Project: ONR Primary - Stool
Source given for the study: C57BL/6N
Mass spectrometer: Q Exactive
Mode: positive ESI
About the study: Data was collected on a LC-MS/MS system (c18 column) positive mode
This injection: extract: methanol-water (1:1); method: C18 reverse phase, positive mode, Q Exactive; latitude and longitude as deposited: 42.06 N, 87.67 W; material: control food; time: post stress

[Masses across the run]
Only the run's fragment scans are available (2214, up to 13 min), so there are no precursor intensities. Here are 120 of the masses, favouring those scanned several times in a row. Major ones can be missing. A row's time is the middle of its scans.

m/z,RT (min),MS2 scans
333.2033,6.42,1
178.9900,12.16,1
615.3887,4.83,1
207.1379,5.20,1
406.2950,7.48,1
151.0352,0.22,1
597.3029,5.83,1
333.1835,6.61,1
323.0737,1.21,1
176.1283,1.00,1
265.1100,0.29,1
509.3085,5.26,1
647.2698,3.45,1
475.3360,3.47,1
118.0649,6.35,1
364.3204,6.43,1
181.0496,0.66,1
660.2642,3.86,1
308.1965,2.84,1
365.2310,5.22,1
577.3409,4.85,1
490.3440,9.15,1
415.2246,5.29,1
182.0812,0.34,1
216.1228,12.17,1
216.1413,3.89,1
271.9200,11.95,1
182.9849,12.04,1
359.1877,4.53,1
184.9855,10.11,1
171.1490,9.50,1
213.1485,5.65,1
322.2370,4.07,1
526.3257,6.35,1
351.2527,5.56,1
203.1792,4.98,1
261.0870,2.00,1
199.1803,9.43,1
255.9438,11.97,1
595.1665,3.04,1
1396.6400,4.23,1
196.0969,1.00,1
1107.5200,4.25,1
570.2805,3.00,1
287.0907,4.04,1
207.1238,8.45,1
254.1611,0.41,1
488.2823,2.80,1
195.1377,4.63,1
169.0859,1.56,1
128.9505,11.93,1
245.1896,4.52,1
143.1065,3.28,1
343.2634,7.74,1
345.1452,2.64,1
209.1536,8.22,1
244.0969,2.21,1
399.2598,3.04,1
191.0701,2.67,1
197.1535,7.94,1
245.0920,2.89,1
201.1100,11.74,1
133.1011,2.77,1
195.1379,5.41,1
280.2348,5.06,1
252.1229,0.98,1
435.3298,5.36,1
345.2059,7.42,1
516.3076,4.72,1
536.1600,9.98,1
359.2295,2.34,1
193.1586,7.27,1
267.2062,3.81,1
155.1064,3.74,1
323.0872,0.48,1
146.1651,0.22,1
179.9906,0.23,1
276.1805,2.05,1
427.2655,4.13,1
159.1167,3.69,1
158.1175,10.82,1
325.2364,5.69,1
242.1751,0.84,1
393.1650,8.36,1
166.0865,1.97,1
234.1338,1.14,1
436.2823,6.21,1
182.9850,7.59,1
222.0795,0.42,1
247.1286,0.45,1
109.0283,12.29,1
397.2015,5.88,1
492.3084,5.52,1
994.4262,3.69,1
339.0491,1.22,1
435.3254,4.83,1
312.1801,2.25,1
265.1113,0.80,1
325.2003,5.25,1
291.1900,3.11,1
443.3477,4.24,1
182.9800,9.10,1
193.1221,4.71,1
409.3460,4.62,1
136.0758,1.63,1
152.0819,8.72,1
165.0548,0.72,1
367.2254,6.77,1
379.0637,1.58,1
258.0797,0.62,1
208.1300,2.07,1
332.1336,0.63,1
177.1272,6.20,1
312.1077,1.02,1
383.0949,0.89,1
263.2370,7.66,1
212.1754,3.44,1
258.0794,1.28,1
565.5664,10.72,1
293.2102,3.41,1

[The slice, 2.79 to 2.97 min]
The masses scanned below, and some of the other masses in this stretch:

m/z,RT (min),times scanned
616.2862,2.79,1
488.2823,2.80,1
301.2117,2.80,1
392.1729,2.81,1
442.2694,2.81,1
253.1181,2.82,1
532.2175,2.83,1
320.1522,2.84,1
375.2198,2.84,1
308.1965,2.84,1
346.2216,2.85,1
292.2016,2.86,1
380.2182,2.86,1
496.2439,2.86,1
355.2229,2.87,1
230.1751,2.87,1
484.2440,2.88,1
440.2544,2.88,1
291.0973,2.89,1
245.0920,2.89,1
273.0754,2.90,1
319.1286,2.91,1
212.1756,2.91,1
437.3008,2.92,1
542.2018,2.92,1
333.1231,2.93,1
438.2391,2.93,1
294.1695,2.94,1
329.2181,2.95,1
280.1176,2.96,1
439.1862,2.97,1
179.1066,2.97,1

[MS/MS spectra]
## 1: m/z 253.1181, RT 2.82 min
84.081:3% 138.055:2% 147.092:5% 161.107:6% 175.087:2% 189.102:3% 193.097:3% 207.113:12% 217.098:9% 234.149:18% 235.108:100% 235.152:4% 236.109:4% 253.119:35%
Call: Likely formula C12H16N2O4 ([M+H]+, ion C12H17N2O4+). Estimated probability 0.95.
Ranked candidates for C12H16N2O4 [M+H]+:
  3-ethyl-2,5-pyrazinedipropanoic acid, CCc1nc(CCC(=O)O)cnc1CCC(=O)O: 0.32
  Cc1nc(CCC(=O)O)c(C)nc1CCC(=O)O: 0.13
  OCC1Cc2nc3c(nc2CO1)C(CO)OCC3: 0.05
  none of these: 0.50
Assigned peaks:
  147.092 C9H11N2+ (C3H6O4 lost)
  161.107 C10H13N2+ (C2H4O4 lost)
  207.113 C11H15N2O2+ (CH2O2 lost)
  217.098 C12H13N2O2+ (2 H2O lost)
  235.108 C12H15N2O3+ (H2O lost)
  253.119 C12H17N2O4+ (precursor)

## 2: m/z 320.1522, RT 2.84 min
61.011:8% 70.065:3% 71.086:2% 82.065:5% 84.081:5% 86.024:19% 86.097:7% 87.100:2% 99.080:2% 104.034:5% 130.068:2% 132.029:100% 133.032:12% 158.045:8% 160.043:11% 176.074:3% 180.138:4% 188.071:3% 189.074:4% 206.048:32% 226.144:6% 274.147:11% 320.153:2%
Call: Likely formula C14H25NO5S ([M+H]+, ion C14H26NO5S+). Estimated probability 0.93. Likely class: Carboxylic acids and derivatives.
Ranked candidates for C14H25NO5S [M+H]+:
  CCCCCC(=O)CC(NC(CCSC)C(=O)O)C(=O)O (in silico): 0.17
  none of these: 0.83
Assigned peaks:
  61.011 C2H5S+
  82.065 C5H8N+
  84.081 C5H10N+
  86.024 C3H4NO2+
  86.097 C5H12N+
  104.034 C3H6NO3+
  132.029 C4H6NO4+ (C10H20OS lost)
  158.045 C6H8NO4+ (C8H18OS lost)
  160.043 C6H10NO2S+ (C8H16O3 lost)
  206.048 C7H12NO4S+ (C7H14O lost)
  226.144 C12H20NO3+ (C2H6O2S lost)
  274.147 C13H24NO3S+ (CH2O2 lost)
  320.153 C14H26NO5S+ (precursor)

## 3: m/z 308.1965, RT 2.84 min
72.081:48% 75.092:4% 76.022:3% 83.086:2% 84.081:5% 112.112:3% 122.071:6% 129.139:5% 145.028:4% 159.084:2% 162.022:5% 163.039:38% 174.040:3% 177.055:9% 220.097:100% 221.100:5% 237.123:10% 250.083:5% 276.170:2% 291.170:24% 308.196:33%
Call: Ion formula C16H26N3O3+; adduct and structure open. Estimated probability 1.00.
Assigned peaks:
  72.081 C4H10N+
  84.081 C5H10N+
  122.071 C6H8N3+ (C10H18O3 lost)
  129.139 C7H17N2+ (C9H9NO3 lost)
  163.039 C9H7O3+ (C7H19N3 lost)
  177.055 C10H9O3+ (C6H17N3 lost)
  220.097 C12H14NO3+ (C4H12N2 lost)
  237.123 C12H17N2O3+ (C4H9N lost)
  291.170 C16H23N2O3+ (NH3 lost)
  308.196 C16H26N3O3+ (precursor)

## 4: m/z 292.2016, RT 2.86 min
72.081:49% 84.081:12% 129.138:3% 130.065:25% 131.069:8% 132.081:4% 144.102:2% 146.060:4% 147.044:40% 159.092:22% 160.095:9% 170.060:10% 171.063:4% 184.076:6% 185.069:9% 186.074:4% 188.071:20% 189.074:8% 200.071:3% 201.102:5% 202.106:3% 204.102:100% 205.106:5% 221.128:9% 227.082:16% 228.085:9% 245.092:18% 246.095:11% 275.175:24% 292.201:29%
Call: Likely formula C16H25N3O2 ([M+H]+, ion C16H26N3O2+). Estimated probability 0.81.
Ranked candidates for C16H25N3O2 [M+H]+:
  NCCCCNCCCNC(=O)C=Cc1ccc(O)cc1 (in silico): 0.10
  p-Coumaroyl spermidine, NCCCNCCCCNC(=O)C=Cc1ccc(O)cc1: 0.08
  NCCCCNCCCNC(=O)C=Cc1cccc(O)c1 (in silico): 0.04
  none of these: 0.78
Assigned peaks:
  72.081 C4H10N+
  84.081 C5H10N+
  130.065 C9H8N+ (C7H18N2O2 lost)
  146.060 C9H8NO+ (C7H18N2O lost)
  147.044 C9H7O2+ (C7H19N3 lost)
  159.092 C10H11N2+ (C6H15NO2 lost)
  204.102 C12H14NO2+ (C4H12N2 lost)
  221.128 C12H17N2O2+ (C4H9N lost)
  275.175 C16H23N2O2+ (NH3 lost)
  292.201 C16H26N3O2+ (precursor)

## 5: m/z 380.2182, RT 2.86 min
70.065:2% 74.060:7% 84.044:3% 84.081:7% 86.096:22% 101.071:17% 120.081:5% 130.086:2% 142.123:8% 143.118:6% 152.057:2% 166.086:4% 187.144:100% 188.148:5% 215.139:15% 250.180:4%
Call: Likely formula C19H29N3O5 ([M+H]+, ion C19H30N3O5+). Estimated probability 1.00.
Ranked candidates for C19H29N3O5 [M+H]+:
  Thr-Ile-Phe, CCC(C)C(NC(=O)C(N)C(C)O)C(=O)NC(Cc1ccccc1)C(=O)O: 0.44
  Thr-Leu-Phe, CC(C)CC(NC(=O)C(N)C(C)O)C(=O)NC(Cc1ccccc1)C(=O)O: 0.07
  none of these: 0.49
Assigned peaks:
  74.060 C3H8NO+
  84.081 C5H10N+
  86.096 C5H12N+
  101.071 C4H9N2O+
  120.081 C8H10N+
  142.123 C8H16NO+
  143.118 C7H15N2O+
  187.144 C9H19N2O2+ (C10H11NO3 lost)
  215.139 C10H19N2O3+ (C9H11NO2 lost)
  250.180 C15H24NO2+ (C4H6N2O3 lost)

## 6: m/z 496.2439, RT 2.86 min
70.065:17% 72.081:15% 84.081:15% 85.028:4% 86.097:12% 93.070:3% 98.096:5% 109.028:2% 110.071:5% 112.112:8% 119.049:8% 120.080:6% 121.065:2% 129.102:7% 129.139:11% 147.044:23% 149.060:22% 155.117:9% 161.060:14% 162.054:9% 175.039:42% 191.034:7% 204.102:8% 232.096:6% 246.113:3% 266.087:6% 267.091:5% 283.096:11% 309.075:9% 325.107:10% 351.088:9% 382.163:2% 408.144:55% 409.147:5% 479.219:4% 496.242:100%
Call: Likely formula C27H33N3O6 ([M+H]+, ion C27H34N3O6+). Estimated probability 0.96.
Assigned peaks:
  70.065 C4H8N+
  72.081 C4H10N+
  84.081 C5H10N+
  85.028 C4H5O2+
  86.097 C5H12N+
  93.070 C7H9+
  98.096 C6H12N+
  109.028 C6H5O2+
  110.071 C5H8N3+
  112.112 C7H14N+
  119.049 C8H7O+
  120.080 C8H10N+
  121.065 C8H9O+
  129.102 C6H13N2O+
  129.139 C7H17N2+
  147.044 C9H7O2+
  149.060 C9H9O2+
  155.117 C8H15N2O+
  161.060 C10H9O2+
  162.054 C9H8NO2+
  175.039 C10H7O3+
  191.034 C10H7O4+
  204.102 C12H14NO2+
  232.096 C13H14NO3+
  246.113 C14H16NO3+
  267.091 C19H11N2+
  283.096 C17H15O4+
  309.075 C18H13O5+ (C9H21N3O lost)
  325.107 C19H17O5+ (C8H17N3O lost)
  382.163 C22H24NO5+ (C5H10N2O lost)
  408.144 C23H22NO6+ (C4H12N2 lost)
  479.219 C27H31N2O6+ (NH3 lost)
  496.242 C27H34N3O6+ (precursor)

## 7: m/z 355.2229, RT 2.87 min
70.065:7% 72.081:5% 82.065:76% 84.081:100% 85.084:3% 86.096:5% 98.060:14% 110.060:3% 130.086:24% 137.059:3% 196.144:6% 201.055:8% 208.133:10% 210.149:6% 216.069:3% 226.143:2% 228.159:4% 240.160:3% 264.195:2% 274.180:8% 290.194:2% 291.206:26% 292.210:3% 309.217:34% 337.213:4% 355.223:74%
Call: Best ion formula, uncertain: C18H31N2O5+. This ion alone may not settle the call. Estimated probability 0.76.
Assigned peaks:
  70.065 C4H8N+
  72.081 C4H10N+
  82.065 C5H8N+
  84.081 C5H10N+
  86.096 C5H12N+
  98.060 C5H8NO+
  130.086 C6H12NO2+
  208.133 C12H18NO2+ (C6H13NO3 lost)
  210.149 C12H20NO2+ (C6H11NO3 lost)
  274.180 C17H24NO2+
  291.206 C17H27N2O2+ (CH2O2 + H2O lost)
  309.217 C17H29N2O3+ (CH2O2 lost)
  355.223 C18H31N2O5+ (precursor)

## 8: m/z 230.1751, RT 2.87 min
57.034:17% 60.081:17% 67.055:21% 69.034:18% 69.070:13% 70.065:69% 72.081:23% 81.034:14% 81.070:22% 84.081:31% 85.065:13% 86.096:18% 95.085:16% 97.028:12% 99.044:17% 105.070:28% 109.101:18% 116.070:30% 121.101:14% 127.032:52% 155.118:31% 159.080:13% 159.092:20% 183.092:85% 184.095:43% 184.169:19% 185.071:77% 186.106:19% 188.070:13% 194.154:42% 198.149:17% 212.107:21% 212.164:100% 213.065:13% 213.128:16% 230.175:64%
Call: Ion formula C12H24NO3+; adduct and structure open. Estimated probability 0.96.
Assigned peaks:
  57.034 C3H5O+ (C9H19NO2 lost)
  60.081 C3H10N+ (C9H14O3 lost)
  67.055 C5H7+ (C7H17NO3 lost)
  69.034 C4H5O+ (C8H19NO2 lost)
  69.070 C5H9+ (C7H15NO3 lost)
  70.065 C4H8N+ (C8H16O3 lost)
  72.081 C4H10N+ (C8H14O3 lost)
  81.034 C5H5O+
  81.070 C6H9+ (C6H15NO3 lost)
  84.081 C5H10N+ (C7H14O3 lost)
  85.065 C5H9O+ (C7H15NO2 lost)
  86.096 C5H12N+ (C7H12O3 lost)
  95.085 C7H11+ (C5H13NO3 lost)
  97.028 C5H5O2+
  99.044 C5H7O2+ (C7H17NO lost)
  105.070 C8H9+
  109.101 C8H13+ (C4H11NO3 lost)
  116.070 C5H10NO2+ (C7H14O lost)
  121.101 C9H13+
  184.169 C11H22NO+ (CH2O2 lost)
  194.154 C12H20NO+ (2 H2O lost)
  198.149 C11H20NO2+ (CH4O lost)
  212.164 C12H22NO2+ (H2O lost)
  230.175 C12H24NO3+ (precursor)

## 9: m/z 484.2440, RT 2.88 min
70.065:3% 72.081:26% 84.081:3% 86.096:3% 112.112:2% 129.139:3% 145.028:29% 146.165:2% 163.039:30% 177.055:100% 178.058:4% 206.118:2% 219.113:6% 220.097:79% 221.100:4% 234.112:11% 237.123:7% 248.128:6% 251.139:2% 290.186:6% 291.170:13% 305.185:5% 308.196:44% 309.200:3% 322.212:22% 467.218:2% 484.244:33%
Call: Level 3: C26H33N3O6 | [M+H]+ | Caffeoyl,feruloyl-spermidine or isomer | COc1cc(C=CC(=O)NCCCCNCCCNC(=O)C=Cc2ccc(O)c(O)c2)ccc1O. Class: Phenylpropanoids and polyketides > Cinnamic acids and derivatives.
Assigned peaks:
  163.039 C9H7O3+
  177.055 C10H9O3+
  220.097 C12H14NO3+
  248.128 C14H18NO3+
  291.170 C16H23N2O3+ (C10H11NO3 lost)
  308.196 C16H26N3O3+ (C10H8O3 lost)
  322.212 C17H28N3O3+ (C9H6O3 lost)
  484.244 C26H34N3O6+ (precursor)

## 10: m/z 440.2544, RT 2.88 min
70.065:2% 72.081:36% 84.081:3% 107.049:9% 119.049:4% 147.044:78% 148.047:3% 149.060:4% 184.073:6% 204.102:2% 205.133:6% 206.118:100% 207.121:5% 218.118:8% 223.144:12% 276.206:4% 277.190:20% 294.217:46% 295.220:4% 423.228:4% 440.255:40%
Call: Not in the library, but it fragments like Dicoumaroyl Spermidine (O=C(C=Cc1ccc(O)cc1)NCCCCNCCCNC(=O)C=Cc1ccc(O)cc1) offset by +2.0157 = +H2. (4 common, 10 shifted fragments) That gives C25H33N3O4 ([M+H]+). Suggests two more hydrogens (a reduced form). Treat the relationship as a lead only.
Assigned peaks:
  72.081 C4H10N+
  119.049 C8H7O+
  147.044 C9H7O2+
  149.060 C9H9O2+
  204.102 C12H14NO2+
  205.133 C12H17N2O+
  206.118 C12H16NO2+
  223.144 C12H19N2O2+
  276.206 C16H26N3O+ (C9H8O3 lost)
  277.190 C16H25N2O2+ (C9H9NO2 lost)
  294.217 C16H28N3O2+ (C9H6O2 lost)
  423.228 C25H31N2O4+ (NH3 lost)
  440.255 C25H34N3O4+ (precursor)

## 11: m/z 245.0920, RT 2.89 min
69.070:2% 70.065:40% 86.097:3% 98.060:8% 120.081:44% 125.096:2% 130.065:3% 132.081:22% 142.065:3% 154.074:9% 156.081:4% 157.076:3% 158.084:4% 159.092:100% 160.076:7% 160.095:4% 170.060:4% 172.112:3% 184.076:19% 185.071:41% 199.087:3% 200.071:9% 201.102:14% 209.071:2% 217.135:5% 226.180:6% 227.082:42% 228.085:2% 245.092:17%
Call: Ion formula C13H13N2O3+; adduct and structure open. Estimated probability 0.92.
Assigned peaks:
  70.065 C4H8N+ (C9H5NO3 lost)
  98.060 C5H8NO+ (C8H5NO2 lost)
  120.081 C8H10N+ (C5H3NO3 lost)
  132.081 C9H10N+ (C4H3NO3 lost)
  156.081 C11H10N+ (C2H3NO3 lost)
  159.092 C10H11N2+ (C3H2O3 lost)
  160.076 C10H10NO+ (C3H3NO2 lost)
  170.060 C11H8NO+ (C2H5NO2 lost)
  184.076 C12H10NO+ (CH3NO2 lost)
  185.071 C11H9N2O+ (C2H4O2 lost)
  200.071 C12H10NO2+ (CH3NO lost)
  201.102 C12H13N2O+ (CO2 lost)
  227.082 C13H11N2O2+ (H2O lost)
  245.092 C13H13N2O3+ (precursor)

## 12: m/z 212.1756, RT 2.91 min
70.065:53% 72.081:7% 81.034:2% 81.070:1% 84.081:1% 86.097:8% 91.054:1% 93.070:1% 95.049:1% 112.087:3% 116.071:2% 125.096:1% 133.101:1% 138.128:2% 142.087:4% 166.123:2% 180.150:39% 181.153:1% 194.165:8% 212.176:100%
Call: Best ion formula, uncertain: C11H22N3O+. Estimated probability 0.55.
Assigned peaks:
  70.065 C4H8N+ (C7H14N2O lost)
  72.081 C4H10N+ (C7H12N2O lost)
  86.097 C5H12N+ (C6H10N2O lost)
  112.087 C5H10N3+ (C6H12O lost)
  180.150 C10H18N3+ (CH4O lost)
  194.165 C11H20N3+ (H2O lost)
  212.176 C11H22N3O+ (precursor)

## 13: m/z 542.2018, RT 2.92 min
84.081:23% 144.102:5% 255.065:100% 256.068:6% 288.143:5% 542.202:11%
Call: Ion formula C28H32NO10+; adduct and structure open. Estimated probability 0.99.
Assigned peaks:
  84.081 C5H10N+
  144.102 C7H14NO2+
  255.065 C15H11O4+
  288.143 C13H22NO6+
  542.202 C28H32NO10+ (precursor)

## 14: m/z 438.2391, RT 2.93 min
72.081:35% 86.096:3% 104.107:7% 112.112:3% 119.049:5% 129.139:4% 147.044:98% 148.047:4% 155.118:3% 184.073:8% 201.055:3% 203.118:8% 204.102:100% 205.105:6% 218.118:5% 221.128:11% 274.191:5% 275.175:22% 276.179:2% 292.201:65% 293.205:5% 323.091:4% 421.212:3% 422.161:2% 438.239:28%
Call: Level 3: C25H31N3O4 | [M+H]+ | Dicoumaroyl Spermidine or isomer | O=C(C=Cc1ccc(O)cc1)NCCCCNCCCNC(=O)C=Cc1ccc(O)cc1. Belongs to Benzene and substituted derivatives.
Assigned peaks:
  72.081 C4H10N+
  119.049 C8H7O+
  129.139 C7H17N2+
  147.044 C9H7O2+
  203.118 C12H15N2O+
  204.102 C12H14NO2+
  221.128 C12H17N2O2+
  274.191 C16H24N3O+ (C9H8O3 lost)
  275.175 C16H23N2O2+ (C9H9NO2 lost)
  292.201 C16H26N3O2+ (C9H6O2 lost)
  421.212 C25H29N2O4+ (NH3 lost)
  438.239 C25H32N3O4+ (precursor)

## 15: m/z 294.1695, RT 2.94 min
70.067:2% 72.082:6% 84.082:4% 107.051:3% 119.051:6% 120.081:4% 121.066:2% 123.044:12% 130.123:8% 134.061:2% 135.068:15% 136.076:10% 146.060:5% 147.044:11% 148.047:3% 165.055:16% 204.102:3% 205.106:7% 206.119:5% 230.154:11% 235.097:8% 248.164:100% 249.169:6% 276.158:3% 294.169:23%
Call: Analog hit: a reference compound | CC(CO)NC(Cc1ccc(O)cc1)C(=O)O | [M+H]+ | delta +54.0470 | +C4H6. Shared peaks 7, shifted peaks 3. So [M+H]+ of C16H23NO4. The link is tentative.
Assigned peaks:
  123.044 C7H7O2+ (C9H17NO2 lost)
  130.123 C7H16NO+ (C9H8O3 lost)
  135.068 C8H9NO+•
  136.076 C8H10NO+ (C8H14O3 lost)
  147.044 C9H7O2+ (C7H17NO2 lost)
  165.055 C9H9O3+ (C7H15NO lost)
  230.154 C15H20NO+ (CH2O2 + H2O lost)
  248.164 C15H22NO2+ (CH2O2 lost)
  276.158 C16H22NO3+ (H2O lost)
  294.169 C16H24NO4+ (precursor)

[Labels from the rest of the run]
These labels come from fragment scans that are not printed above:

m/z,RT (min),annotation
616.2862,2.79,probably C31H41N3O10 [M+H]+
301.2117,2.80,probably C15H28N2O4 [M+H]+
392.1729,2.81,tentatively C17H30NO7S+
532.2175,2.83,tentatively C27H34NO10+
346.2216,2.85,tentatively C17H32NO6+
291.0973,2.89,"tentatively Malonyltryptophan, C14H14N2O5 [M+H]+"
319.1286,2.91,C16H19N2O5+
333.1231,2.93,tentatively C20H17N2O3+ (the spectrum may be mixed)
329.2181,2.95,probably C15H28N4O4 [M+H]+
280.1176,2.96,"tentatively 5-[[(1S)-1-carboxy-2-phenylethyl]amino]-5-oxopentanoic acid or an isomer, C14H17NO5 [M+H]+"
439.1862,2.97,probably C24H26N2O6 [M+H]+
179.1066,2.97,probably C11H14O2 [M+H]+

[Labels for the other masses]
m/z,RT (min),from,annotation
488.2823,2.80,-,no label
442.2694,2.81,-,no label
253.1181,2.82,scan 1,probably C12H16N2O4 [M+H]+
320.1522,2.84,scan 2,probably C14H25NO5S [M+H]+
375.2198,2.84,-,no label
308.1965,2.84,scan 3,C16H26N3O3+
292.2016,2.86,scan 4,probably C16H25N3O2 [M+H]+
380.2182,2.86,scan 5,probably C19H29N3O5 [M+H]+
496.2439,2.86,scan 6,probably C27H33N3O6 [M+H]+
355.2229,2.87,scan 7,tentatively C18H31N2O5+
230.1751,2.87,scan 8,C12H24NO3+
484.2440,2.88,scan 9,"tentatively Caffeoyl,feruloyl-spermidine or an isomer, C26H33N3O6 [M+H]+"
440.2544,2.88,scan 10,probably C25H33N3O4 [M+H]+
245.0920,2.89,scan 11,C13H13N2O3+
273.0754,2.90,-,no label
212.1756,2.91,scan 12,tentatively C11H22N3O+
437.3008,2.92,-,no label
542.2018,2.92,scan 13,C28H32NO10+
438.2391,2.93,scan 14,"tentatively Dicoumaroyl Spermidine or an isomer, C25H31N3O4 [M+H]+"
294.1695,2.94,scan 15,probably C16H23NO4 [M+H]+